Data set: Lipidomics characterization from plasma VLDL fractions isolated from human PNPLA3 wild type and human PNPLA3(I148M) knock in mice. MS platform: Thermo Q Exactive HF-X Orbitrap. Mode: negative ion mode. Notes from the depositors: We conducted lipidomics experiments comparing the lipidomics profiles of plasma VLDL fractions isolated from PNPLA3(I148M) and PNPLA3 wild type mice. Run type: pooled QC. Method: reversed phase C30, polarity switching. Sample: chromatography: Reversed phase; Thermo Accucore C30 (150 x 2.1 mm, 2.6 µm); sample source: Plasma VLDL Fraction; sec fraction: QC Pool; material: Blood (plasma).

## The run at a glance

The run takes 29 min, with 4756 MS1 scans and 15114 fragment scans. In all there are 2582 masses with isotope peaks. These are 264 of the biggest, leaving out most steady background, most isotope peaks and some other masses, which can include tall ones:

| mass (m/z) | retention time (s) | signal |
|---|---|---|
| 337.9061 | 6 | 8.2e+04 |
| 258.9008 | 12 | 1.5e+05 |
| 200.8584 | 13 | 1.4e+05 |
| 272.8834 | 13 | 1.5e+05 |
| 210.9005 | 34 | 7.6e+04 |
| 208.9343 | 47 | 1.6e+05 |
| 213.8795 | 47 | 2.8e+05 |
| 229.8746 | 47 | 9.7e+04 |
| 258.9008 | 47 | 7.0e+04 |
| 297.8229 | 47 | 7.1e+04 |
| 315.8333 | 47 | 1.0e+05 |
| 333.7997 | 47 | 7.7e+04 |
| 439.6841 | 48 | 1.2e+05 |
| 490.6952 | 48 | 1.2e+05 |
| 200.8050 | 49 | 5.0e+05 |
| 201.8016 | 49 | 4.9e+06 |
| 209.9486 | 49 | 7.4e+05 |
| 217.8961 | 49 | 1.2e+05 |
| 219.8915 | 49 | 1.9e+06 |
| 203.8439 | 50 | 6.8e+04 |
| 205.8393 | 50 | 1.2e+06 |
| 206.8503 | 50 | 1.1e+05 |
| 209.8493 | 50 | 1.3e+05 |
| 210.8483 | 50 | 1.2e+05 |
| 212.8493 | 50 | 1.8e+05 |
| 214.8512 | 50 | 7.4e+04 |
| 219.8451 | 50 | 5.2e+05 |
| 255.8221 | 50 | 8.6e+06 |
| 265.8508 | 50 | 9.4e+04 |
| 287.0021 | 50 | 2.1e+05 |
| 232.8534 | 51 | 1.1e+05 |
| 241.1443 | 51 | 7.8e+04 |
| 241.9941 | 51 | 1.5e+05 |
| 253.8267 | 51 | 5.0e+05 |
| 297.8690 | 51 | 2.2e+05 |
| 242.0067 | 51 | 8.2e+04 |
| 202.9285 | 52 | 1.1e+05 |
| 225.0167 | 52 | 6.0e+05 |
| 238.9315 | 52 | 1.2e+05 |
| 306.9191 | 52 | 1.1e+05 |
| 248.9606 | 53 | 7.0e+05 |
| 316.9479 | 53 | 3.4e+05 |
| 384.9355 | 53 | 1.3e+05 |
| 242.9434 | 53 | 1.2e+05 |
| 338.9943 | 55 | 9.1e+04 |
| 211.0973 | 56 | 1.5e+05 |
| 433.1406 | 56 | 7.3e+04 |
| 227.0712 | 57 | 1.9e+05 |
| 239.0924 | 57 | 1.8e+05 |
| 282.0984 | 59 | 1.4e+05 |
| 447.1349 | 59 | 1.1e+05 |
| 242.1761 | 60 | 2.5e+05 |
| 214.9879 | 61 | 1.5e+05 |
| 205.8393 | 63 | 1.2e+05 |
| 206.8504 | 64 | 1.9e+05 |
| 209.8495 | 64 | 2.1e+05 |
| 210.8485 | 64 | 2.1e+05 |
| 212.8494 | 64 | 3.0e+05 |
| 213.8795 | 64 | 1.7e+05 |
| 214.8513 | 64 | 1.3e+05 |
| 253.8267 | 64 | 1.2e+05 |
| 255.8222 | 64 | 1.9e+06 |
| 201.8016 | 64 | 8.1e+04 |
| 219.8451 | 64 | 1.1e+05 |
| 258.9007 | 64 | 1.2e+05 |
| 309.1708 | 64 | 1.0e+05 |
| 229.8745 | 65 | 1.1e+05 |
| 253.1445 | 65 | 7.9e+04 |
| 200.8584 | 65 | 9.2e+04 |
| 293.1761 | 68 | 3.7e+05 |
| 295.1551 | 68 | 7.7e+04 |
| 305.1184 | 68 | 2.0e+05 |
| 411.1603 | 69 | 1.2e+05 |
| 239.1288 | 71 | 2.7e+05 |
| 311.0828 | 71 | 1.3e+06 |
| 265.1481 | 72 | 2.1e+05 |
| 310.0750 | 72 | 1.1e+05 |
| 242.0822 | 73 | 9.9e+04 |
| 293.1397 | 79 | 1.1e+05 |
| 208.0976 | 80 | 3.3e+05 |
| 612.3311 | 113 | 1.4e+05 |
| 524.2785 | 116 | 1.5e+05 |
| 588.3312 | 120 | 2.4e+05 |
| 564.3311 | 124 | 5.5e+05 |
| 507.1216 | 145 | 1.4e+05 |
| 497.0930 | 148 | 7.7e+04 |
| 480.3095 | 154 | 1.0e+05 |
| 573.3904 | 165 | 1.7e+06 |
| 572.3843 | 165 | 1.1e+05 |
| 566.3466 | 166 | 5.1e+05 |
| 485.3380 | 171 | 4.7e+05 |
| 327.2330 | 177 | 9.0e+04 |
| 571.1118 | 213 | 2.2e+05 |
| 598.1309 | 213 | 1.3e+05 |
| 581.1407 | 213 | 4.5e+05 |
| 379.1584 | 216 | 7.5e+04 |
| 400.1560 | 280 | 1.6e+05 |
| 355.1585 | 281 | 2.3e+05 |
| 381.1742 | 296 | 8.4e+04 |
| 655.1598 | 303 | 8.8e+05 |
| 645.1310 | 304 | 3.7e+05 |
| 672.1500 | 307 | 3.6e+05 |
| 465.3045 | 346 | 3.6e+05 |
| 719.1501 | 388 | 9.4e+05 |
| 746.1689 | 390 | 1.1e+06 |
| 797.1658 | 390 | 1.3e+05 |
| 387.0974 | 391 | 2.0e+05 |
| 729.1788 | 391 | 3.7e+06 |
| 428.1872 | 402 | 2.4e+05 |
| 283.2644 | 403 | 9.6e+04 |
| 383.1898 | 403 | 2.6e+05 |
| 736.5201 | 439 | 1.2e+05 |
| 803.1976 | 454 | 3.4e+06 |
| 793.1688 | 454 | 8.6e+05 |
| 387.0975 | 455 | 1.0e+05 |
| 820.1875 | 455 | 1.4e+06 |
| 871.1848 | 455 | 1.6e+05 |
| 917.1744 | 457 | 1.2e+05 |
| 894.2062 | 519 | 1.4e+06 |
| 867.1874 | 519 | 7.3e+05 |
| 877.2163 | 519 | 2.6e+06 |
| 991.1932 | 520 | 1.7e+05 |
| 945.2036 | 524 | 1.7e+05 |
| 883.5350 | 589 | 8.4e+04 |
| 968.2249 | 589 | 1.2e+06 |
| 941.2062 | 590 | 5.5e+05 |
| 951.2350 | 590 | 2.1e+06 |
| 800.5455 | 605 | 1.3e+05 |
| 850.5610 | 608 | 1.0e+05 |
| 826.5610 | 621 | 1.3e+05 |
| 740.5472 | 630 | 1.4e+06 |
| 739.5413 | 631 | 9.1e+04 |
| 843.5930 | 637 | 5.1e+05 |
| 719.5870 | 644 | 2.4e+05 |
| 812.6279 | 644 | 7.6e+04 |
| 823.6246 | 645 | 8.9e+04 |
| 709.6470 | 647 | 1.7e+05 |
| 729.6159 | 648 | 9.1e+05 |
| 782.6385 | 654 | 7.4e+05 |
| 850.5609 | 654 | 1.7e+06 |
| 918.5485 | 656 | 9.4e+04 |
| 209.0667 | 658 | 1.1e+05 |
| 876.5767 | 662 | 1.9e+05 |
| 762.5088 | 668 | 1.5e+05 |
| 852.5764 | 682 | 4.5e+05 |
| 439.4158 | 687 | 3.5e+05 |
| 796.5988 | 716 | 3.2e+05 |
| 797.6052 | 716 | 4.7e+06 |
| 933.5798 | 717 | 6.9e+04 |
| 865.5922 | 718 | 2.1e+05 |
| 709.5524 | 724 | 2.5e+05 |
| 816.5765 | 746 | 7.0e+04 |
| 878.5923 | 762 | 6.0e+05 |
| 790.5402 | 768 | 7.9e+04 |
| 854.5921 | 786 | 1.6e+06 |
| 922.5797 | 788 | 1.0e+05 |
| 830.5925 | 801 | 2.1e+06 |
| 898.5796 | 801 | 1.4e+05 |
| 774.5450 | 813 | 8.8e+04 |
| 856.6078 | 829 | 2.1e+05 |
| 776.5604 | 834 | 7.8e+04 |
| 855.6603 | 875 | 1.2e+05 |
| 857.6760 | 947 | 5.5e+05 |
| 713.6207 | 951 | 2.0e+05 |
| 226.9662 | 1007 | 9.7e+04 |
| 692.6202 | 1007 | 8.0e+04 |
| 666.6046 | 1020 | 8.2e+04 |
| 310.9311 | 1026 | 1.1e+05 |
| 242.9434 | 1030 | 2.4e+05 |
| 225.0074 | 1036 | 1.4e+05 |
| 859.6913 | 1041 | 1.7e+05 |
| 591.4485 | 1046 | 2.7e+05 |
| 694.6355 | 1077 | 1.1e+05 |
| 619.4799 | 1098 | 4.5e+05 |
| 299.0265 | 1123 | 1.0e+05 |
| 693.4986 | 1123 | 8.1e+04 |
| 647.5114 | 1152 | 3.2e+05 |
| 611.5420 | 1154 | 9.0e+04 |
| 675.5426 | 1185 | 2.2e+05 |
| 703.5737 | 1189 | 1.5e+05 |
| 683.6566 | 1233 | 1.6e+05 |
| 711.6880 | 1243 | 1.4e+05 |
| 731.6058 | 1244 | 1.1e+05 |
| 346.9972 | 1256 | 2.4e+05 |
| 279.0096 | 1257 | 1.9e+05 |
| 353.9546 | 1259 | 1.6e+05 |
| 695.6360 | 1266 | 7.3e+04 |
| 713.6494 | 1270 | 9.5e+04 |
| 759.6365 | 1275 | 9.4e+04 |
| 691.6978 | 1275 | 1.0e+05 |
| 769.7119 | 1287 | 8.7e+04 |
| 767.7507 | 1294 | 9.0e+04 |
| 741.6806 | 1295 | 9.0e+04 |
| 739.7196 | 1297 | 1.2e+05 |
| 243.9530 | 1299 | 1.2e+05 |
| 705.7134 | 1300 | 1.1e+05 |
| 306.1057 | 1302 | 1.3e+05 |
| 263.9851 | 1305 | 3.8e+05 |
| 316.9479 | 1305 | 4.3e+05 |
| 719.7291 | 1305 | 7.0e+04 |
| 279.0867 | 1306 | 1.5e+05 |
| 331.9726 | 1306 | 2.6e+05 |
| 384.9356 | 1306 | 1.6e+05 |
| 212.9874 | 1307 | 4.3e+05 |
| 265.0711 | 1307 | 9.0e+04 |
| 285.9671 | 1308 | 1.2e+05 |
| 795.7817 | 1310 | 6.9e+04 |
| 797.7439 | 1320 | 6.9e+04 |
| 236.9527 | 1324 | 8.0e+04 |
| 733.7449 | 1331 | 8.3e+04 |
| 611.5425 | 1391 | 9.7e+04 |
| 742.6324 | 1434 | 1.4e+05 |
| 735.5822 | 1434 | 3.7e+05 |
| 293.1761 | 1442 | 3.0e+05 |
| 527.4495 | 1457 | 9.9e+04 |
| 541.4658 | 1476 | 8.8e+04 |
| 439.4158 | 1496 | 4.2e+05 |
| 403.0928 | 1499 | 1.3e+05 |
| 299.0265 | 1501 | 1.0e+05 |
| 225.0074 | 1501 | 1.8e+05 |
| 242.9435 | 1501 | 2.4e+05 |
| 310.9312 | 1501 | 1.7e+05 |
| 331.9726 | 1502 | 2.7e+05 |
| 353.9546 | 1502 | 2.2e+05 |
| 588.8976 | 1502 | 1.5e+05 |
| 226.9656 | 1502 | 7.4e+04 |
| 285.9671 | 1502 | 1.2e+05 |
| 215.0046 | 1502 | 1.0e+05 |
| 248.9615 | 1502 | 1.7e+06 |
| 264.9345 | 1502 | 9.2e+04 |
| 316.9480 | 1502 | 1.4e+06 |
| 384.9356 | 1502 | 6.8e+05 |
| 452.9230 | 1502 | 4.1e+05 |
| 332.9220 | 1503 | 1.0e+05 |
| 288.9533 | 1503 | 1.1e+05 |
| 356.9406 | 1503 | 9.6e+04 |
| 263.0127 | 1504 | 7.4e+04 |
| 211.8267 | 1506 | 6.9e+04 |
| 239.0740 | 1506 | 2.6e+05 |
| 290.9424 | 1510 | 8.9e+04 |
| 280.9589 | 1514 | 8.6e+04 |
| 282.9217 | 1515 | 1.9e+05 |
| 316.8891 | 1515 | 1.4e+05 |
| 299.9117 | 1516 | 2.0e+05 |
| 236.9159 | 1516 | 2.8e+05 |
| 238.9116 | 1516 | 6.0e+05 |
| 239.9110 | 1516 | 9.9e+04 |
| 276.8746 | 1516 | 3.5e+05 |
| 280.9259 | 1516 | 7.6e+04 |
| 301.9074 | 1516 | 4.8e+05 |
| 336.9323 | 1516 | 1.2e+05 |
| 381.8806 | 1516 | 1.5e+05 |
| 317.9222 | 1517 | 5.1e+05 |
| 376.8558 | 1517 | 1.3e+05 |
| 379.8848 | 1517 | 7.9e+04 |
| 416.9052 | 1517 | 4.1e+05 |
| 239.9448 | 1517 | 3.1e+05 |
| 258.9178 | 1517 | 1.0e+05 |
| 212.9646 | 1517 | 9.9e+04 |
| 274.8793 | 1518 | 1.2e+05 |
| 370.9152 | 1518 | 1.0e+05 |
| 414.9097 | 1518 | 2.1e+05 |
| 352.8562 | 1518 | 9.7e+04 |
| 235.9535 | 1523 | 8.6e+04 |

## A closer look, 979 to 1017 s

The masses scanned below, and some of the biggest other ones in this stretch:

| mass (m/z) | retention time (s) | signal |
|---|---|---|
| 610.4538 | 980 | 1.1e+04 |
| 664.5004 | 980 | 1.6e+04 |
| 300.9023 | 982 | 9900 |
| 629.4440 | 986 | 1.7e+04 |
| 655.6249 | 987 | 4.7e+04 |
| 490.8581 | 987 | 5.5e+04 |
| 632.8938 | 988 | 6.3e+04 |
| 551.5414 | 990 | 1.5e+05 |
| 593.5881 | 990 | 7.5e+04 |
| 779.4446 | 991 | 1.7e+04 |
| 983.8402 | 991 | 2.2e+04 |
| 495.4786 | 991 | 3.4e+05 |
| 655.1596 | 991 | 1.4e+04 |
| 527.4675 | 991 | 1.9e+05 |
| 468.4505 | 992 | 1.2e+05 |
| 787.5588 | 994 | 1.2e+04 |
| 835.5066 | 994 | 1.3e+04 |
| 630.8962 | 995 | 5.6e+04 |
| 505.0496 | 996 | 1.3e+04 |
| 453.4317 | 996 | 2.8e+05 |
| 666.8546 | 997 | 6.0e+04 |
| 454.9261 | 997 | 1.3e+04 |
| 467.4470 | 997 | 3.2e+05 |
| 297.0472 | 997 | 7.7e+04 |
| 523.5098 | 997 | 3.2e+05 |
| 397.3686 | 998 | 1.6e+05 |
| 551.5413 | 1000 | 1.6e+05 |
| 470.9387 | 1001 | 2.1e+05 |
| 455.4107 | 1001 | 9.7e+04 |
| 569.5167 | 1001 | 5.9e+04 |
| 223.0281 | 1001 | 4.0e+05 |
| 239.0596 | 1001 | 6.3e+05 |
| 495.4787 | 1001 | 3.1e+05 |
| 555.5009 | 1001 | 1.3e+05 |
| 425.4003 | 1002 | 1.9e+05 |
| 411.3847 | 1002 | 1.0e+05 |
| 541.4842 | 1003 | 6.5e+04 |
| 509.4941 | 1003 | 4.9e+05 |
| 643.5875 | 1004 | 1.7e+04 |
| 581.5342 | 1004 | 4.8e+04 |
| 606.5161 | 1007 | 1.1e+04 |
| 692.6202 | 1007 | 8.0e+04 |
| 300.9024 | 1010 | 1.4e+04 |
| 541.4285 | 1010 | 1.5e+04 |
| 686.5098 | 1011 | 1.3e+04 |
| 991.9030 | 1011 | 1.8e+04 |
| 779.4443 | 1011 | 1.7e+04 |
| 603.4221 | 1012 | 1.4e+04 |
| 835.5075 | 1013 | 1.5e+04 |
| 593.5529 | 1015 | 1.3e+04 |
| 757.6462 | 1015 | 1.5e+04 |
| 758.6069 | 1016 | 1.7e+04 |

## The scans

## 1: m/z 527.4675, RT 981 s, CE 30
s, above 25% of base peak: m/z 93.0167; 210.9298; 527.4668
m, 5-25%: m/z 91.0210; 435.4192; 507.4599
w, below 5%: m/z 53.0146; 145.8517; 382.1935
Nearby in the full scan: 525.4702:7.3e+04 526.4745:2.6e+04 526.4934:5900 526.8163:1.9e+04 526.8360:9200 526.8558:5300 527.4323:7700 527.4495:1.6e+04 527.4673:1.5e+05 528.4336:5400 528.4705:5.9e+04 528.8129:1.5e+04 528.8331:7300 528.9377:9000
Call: Ion formula probably C32H63O5-. This ion alone may not settle the call.

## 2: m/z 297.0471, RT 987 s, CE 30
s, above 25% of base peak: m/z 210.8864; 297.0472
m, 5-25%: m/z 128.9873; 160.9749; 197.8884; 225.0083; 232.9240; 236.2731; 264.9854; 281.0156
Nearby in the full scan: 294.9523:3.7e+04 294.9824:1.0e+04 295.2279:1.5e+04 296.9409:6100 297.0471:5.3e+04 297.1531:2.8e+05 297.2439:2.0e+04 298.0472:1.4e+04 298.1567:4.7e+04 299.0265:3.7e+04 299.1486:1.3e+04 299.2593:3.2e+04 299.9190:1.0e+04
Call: Likely inorganic or metal-containing ion. Estimated probability 0.65. The spectrum may be mixed.

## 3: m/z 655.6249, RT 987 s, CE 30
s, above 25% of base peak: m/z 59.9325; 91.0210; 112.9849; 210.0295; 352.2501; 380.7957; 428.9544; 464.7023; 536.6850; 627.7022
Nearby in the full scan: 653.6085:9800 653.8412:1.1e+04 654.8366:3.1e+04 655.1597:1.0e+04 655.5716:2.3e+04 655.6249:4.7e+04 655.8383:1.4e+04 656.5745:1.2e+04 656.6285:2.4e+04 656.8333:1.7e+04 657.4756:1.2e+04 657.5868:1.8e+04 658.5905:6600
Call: Likely inorganic or metal-containing ion. Estimated probability 0.65. The spectrum may be mixed.

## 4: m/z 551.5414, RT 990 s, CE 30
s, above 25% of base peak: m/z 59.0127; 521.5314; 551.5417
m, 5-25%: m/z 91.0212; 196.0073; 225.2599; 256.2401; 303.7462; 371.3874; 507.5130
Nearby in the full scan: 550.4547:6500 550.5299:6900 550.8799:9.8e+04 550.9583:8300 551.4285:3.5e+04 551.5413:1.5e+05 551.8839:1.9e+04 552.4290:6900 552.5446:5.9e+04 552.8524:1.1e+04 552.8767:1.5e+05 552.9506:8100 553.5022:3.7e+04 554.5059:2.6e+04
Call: Composition C36H71O3-; not identified further. Estimated probability 0.99. Likely class: Fatty Acyls.
Peak assignments:
  59.0127 = C2H3O2-
  507.5130 = C34H67O2- loss of C2H4O
  551.5417 = C36H71O3- (precursor)

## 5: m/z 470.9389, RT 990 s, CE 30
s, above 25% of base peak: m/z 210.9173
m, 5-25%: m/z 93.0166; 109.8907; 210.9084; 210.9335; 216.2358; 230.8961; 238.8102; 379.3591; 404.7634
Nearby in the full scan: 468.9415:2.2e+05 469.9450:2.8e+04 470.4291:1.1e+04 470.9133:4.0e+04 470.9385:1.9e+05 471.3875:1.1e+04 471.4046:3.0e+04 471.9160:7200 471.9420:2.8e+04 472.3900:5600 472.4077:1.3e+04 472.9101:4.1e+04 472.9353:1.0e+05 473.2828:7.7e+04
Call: Likely inorganic or metal-containing ion. Estimated probability 0.65.

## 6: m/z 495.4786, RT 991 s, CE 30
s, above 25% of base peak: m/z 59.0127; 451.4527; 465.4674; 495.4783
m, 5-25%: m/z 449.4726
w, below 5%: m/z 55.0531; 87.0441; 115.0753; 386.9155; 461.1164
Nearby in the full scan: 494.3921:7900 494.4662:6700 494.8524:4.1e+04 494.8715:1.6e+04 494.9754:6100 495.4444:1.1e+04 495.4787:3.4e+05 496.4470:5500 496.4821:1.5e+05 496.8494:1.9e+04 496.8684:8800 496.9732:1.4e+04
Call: Composition C32H63O3-; not identified further.

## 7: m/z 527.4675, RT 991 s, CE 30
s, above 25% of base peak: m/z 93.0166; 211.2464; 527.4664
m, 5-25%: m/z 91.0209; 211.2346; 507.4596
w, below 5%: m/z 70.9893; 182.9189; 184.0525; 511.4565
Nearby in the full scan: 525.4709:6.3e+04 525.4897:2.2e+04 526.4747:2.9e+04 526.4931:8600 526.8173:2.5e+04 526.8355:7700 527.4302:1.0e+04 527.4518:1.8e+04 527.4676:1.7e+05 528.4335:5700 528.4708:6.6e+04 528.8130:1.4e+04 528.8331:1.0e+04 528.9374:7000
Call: Ion formula probably C32H63O5-. This ion alone may not settle the call.

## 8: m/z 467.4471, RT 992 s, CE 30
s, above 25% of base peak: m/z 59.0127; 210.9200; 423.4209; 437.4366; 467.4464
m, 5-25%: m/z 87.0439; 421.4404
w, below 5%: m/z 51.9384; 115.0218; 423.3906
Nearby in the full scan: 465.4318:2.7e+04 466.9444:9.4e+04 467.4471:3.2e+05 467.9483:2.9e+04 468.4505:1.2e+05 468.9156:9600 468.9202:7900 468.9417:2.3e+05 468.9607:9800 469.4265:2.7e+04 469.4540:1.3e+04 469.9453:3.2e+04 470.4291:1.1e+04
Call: Composition C30H59O3-; not identified further. Estimated probability 0.99. Likely class: Fatty Acyls.
Peak assignments:
  421.4404 = C29H57O- loss of CH2O2
  423.4209 = C28H55O2- loss of C2H4O
  437.4366 = C29H57O2- loss of CH2O
  467.4464 = C30H59O3- (precursor)

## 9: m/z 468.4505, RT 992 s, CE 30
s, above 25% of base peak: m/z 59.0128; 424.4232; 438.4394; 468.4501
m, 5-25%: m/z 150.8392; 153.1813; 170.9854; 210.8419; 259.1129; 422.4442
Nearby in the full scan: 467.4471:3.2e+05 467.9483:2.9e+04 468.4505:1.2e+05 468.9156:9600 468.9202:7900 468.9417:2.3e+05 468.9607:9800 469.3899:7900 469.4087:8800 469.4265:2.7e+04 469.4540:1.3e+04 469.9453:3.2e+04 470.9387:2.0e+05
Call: Composition C30H59O3-; not identified further. What was isolated is the M+1 isotope of that ion. The spectrum may be mixed.

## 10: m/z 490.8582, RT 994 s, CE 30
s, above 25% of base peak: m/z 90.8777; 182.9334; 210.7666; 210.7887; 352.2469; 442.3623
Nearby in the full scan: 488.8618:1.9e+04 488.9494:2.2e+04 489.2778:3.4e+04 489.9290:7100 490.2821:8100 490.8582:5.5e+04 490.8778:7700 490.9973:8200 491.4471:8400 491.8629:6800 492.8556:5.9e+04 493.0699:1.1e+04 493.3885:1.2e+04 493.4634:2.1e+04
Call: Likely inorganic or metal-containing ion. Estimated probability 0.65.

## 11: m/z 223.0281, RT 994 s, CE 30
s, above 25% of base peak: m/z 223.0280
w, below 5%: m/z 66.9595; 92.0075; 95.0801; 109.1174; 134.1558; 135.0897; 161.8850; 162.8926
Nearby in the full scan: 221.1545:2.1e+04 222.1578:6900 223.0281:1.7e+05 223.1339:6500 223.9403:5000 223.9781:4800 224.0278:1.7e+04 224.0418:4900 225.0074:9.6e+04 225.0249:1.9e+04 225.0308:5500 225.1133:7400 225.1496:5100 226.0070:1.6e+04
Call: Likely inorganic or metal-containing ion. This scan alone may not settle the call. Estimated probability 0.78.

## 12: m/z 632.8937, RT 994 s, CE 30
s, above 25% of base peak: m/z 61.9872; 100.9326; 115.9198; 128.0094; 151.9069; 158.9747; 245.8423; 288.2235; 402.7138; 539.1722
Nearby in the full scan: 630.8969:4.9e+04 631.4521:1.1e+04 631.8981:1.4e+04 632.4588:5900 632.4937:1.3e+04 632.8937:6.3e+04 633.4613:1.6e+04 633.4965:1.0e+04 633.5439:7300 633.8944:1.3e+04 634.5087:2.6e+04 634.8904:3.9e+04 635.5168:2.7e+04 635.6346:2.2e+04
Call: Likely inorganic or metal-containing ion. Estimated probability 0.65.

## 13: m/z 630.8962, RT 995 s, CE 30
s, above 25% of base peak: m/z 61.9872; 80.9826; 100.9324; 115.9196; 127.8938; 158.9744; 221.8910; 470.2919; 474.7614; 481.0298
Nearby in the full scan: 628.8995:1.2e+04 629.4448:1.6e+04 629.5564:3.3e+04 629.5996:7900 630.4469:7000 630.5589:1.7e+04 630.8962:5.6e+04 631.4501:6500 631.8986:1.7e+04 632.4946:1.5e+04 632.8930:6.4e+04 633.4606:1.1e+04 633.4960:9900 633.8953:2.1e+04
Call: Likely inorganic or metal-containing ion. Estimated probability 0.65.

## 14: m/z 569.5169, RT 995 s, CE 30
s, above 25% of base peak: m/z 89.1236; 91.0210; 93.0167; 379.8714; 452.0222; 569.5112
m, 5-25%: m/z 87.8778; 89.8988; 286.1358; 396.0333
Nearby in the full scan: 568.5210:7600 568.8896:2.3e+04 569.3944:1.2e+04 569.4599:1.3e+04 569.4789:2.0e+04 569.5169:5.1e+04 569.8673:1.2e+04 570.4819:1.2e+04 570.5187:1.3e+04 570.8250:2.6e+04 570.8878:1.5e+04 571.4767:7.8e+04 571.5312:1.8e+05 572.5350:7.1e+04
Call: Ion formula probably C35H69O5-. This ion alone may not settle the call. Some main peaks are unassigned, so the spectrum may be mixed. The spectrum may be mixed.

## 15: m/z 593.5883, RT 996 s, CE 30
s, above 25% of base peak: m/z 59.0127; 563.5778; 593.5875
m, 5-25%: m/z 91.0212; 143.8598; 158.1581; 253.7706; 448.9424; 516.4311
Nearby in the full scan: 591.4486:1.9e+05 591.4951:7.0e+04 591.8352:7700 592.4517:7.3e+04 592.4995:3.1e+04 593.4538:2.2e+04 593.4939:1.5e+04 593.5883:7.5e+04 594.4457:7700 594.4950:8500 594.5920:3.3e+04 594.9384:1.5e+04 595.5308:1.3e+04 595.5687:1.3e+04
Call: Ion formula probably C39H77O3-.

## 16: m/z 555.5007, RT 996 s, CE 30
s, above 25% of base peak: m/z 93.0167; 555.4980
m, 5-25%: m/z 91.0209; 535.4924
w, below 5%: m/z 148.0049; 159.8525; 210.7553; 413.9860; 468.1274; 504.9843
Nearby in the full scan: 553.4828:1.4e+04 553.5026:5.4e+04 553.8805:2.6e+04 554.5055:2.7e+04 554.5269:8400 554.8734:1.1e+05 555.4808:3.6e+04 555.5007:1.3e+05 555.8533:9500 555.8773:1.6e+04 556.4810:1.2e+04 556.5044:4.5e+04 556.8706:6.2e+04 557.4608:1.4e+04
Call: Ion formula probably C34H67O5-. This ion alone may not settle the call.

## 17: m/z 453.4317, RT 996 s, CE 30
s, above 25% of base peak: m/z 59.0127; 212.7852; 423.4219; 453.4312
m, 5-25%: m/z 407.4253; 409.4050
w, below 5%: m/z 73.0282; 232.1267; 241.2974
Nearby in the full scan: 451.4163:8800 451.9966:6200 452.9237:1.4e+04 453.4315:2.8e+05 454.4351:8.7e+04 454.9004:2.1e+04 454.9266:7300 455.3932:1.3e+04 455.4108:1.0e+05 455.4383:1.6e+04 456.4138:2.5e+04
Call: Composition C29H57O3-; not identified further.

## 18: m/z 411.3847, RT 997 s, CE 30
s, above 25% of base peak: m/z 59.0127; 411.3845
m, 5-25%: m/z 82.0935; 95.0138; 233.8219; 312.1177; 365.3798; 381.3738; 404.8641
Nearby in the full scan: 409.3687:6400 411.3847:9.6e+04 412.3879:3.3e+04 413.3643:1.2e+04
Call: Composition C26H51O3-; not identified further.

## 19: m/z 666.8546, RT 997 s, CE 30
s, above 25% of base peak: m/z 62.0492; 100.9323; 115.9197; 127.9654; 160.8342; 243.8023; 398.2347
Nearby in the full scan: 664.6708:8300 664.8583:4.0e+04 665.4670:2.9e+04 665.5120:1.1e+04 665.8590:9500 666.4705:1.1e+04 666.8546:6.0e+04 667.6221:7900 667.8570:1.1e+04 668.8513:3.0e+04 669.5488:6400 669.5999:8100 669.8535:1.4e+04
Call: Likely inorganic or metal-containing ion. Estimated probability 0.65.

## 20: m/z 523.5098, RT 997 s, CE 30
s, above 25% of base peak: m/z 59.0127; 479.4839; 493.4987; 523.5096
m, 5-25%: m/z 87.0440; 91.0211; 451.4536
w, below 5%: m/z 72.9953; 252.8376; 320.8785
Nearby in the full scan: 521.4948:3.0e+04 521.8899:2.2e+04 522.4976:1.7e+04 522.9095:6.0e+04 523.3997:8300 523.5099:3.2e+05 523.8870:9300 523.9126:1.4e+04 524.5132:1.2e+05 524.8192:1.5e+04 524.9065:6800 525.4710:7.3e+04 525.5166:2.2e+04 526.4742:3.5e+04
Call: Composition C34H67O3-; not identified further. Estimated probability 0.97.
Peak assignments:
  87.0440 = C4H7O2-
  479.4839 = C32H63O2- loss of C2H4O
  493.4987 = C33H65O2- loss of CH2O
  523.5096 = C34H67O3- (precursor)

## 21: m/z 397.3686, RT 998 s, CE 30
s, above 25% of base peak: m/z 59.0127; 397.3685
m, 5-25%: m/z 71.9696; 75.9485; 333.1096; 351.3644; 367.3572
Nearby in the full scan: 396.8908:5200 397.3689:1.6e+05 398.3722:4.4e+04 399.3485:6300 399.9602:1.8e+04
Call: Composition C25H49O3-; not identified further.

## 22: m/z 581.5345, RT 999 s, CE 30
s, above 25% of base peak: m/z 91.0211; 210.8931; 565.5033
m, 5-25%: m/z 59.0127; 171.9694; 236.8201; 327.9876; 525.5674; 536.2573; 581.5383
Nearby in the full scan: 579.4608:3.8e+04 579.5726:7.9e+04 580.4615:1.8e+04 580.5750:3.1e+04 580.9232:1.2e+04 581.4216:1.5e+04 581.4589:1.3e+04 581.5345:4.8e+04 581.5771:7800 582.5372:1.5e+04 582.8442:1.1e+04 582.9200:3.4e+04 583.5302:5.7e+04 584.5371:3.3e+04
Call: Likely inorganic or metal-containing ion. Estimated probability 0.65.

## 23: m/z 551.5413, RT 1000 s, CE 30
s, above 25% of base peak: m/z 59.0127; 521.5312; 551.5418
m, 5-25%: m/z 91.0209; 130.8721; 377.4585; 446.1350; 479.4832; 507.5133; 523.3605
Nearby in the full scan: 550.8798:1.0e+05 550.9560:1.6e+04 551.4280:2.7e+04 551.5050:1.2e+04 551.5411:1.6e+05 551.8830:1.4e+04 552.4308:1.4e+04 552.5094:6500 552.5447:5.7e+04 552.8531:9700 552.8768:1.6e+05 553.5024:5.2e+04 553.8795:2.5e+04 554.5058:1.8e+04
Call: Composition C36H71O3-; not identified further.

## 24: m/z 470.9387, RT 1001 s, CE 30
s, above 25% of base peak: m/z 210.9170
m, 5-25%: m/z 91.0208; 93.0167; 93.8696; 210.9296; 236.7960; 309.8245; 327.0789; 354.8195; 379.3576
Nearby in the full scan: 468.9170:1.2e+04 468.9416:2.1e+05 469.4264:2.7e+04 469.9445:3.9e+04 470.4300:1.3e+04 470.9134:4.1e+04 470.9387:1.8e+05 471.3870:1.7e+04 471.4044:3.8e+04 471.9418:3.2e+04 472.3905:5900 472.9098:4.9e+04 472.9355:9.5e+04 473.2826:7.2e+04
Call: Likely inorganic or metal-containing ion. Estimated probability 0.65.

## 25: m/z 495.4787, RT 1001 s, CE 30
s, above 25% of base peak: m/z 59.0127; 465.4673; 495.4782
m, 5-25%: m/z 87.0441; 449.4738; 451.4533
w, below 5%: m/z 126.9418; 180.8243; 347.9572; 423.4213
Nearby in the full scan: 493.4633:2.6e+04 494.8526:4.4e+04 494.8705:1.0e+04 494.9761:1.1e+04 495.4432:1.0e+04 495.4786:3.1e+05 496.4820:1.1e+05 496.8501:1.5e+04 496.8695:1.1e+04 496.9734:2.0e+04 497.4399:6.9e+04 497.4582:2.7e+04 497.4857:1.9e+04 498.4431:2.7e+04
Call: Composition C32H63O3-; not identified further.

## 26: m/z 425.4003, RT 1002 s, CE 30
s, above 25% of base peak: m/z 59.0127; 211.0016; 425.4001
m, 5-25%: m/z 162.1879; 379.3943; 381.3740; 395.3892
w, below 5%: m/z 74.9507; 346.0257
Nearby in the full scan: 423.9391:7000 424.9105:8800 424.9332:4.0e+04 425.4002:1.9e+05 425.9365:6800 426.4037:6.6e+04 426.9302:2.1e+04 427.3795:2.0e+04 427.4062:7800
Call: Composition C27H53O3-; not identified further.

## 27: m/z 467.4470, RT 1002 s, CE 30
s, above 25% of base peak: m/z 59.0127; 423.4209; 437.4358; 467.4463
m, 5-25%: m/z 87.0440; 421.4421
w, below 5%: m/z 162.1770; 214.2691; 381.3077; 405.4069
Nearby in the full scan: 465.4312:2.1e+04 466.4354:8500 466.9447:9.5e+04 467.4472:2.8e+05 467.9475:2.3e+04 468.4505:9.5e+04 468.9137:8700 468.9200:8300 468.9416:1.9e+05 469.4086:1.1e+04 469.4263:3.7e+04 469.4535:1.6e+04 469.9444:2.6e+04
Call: Composition C30H59O3-; not identified further. Estimated probability 0.99. Likely class: Fatty Acyls.
Peak assignments:
  423.4209 = C28H55O2- loss of C2H4O
  437.4358 = C29H57O2- loss of CH2O
  467.4463 = C30H59O3- (precursor)

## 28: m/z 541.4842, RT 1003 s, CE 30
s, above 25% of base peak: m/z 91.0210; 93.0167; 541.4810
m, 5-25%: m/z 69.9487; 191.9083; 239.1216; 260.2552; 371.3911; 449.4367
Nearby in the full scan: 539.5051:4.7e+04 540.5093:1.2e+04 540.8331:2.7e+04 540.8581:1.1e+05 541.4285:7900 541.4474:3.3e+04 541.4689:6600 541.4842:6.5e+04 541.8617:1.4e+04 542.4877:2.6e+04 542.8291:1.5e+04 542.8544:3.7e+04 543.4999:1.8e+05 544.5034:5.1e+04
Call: Ion formula probably C33H65O5-. This ion alone may not settle the call. Some main peaks are unassigned, so the spectrum may be mixed.

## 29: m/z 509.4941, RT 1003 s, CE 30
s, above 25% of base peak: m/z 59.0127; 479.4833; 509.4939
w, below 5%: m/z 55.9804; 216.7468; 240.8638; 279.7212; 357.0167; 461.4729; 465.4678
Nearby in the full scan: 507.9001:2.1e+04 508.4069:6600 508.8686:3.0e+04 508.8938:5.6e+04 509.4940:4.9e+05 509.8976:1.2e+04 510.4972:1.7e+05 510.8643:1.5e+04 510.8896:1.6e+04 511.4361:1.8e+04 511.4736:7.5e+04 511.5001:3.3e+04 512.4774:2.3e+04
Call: Composition C33H65O3-; not identified further.

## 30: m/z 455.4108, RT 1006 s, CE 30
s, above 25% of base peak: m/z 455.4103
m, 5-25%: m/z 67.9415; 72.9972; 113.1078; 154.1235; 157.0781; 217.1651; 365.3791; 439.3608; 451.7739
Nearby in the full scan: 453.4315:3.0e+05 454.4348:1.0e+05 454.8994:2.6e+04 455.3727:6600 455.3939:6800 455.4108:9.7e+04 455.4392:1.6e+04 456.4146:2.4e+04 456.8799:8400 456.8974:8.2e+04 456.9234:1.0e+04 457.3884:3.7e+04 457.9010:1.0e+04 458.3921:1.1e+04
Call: Ion formula probably C28H55O4-.

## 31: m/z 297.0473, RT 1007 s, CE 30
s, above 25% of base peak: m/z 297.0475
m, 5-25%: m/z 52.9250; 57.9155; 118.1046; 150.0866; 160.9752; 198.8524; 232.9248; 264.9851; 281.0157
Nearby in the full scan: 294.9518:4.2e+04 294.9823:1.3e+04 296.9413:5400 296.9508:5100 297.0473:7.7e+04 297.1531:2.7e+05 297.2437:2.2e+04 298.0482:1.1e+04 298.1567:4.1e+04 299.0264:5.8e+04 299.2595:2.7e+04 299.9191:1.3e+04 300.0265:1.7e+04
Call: Likely inorganic or metal-containing ion. Estimated probability 0.65. The spectrum may be mixed.

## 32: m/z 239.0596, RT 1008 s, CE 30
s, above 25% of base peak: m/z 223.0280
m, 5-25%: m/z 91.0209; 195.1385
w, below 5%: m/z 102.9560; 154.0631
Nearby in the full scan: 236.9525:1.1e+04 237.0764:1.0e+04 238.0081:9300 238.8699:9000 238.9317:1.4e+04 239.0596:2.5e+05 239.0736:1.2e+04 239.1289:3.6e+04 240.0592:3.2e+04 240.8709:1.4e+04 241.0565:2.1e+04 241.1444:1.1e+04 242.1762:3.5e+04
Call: Ranked ion formulas (unconfirmed): C11H12ClN2O2-, score 0.47; C8H15O6S-, score 0.14.

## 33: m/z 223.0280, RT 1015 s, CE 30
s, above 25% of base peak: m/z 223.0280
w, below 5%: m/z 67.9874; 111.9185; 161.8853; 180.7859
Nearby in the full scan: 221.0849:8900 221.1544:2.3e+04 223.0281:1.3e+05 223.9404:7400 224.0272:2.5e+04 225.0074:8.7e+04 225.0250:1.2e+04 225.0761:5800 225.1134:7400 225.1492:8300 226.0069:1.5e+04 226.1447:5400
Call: Likely inorganic or metal-containing ion. Estimated probability 0.65.

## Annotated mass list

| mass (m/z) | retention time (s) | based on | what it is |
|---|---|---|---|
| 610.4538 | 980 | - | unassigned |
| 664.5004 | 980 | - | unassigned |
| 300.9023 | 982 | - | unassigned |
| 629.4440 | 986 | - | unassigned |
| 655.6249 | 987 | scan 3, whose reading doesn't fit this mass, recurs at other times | unassigned (perhaps background, or a peak's tail) |
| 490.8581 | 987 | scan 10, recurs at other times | probably an inorganic or metal-containing ion (perhaps background, or a peak's tail) |
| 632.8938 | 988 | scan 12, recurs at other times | probably an inorganic or metal-containing ion (perhaps background, or a peak's tail) |
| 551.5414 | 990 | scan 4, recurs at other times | C36H71O3- (perhaps background, or a peak's tail) |
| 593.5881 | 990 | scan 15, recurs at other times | tentatively C39H77O3- (perhaps background, or a peak's tail) |
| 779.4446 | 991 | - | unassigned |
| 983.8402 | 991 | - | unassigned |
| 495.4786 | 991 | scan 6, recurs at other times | probably C32H63O3- (perhaps background, or a peak's tail) |
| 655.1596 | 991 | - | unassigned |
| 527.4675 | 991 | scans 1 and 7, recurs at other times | tentatively C32H63O5- (perhaps background, or a peak's tail) |
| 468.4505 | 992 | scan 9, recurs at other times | perhaps an isotope peak of C30H59O3- (perhaps background, or a peak's tail) |
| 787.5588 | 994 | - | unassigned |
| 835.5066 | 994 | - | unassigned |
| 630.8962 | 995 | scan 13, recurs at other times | probably an inorganic or metal-containing ion (perhaps background, or a peak's tail) |
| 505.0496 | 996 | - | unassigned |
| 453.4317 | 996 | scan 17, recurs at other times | probably C29H57O3- (perhaps background, or a peak's tail) |
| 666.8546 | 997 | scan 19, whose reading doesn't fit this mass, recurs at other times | unassigned (perhaps background, or a peak's tail) |
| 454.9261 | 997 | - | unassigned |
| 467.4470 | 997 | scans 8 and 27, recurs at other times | C30H59O3- (perhaps background, or a peak's tail) |
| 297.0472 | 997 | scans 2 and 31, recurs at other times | probably an inorganic or metal-containing ion (perhaps background, or a peak's tail) |
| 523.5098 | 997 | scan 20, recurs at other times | C34H67O3- (perhaps background, or a peak's tail) |
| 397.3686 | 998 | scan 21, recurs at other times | probably C25H49O3- (perhaps background, or a peak's tail) |
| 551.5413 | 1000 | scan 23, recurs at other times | probably C36H71O3- (perhaps background, or a peak's tail) |
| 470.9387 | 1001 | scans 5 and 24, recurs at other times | probably an inorganic or metal-containing ion (perhaps background, or a peak's tail) |
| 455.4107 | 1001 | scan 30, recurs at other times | tentatively C28H55O4- (perhaps background, or a peak's tail) |
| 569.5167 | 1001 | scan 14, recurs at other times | tentatively C35H69O5- (the spectrum may be mixed) (perhaps background, or a peak's tail) |
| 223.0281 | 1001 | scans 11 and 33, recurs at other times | probably an inorganic or metal-containing ion (perhaps background, or a peak's tail) |
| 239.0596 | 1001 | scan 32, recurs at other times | unassigned (perhaps background, or a peak's tail) |
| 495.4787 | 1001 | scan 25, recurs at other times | probably C32H63O3- (perhaps background, or a peak's tail) |
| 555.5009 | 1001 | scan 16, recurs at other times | tentatively C34H67O5- (perhaps background, or a peak's tail) |
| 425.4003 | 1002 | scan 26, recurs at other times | probably C27H53O3- (perhaps background, or a peak's tail) |
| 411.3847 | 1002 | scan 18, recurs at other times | probably C26H51O3- (perhaps background, or a peak's tail) |
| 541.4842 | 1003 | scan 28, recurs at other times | tentatively C33H65O5- (the spectrum may be mixed) (perhaps background, or a peak's tail) |
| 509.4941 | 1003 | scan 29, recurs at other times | probably C33H65O3- (perhaps background, or a peak's tail) |
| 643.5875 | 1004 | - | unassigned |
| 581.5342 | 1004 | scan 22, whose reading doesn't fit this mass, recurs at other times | unassigned (perhaps background, or a peak's tail) |
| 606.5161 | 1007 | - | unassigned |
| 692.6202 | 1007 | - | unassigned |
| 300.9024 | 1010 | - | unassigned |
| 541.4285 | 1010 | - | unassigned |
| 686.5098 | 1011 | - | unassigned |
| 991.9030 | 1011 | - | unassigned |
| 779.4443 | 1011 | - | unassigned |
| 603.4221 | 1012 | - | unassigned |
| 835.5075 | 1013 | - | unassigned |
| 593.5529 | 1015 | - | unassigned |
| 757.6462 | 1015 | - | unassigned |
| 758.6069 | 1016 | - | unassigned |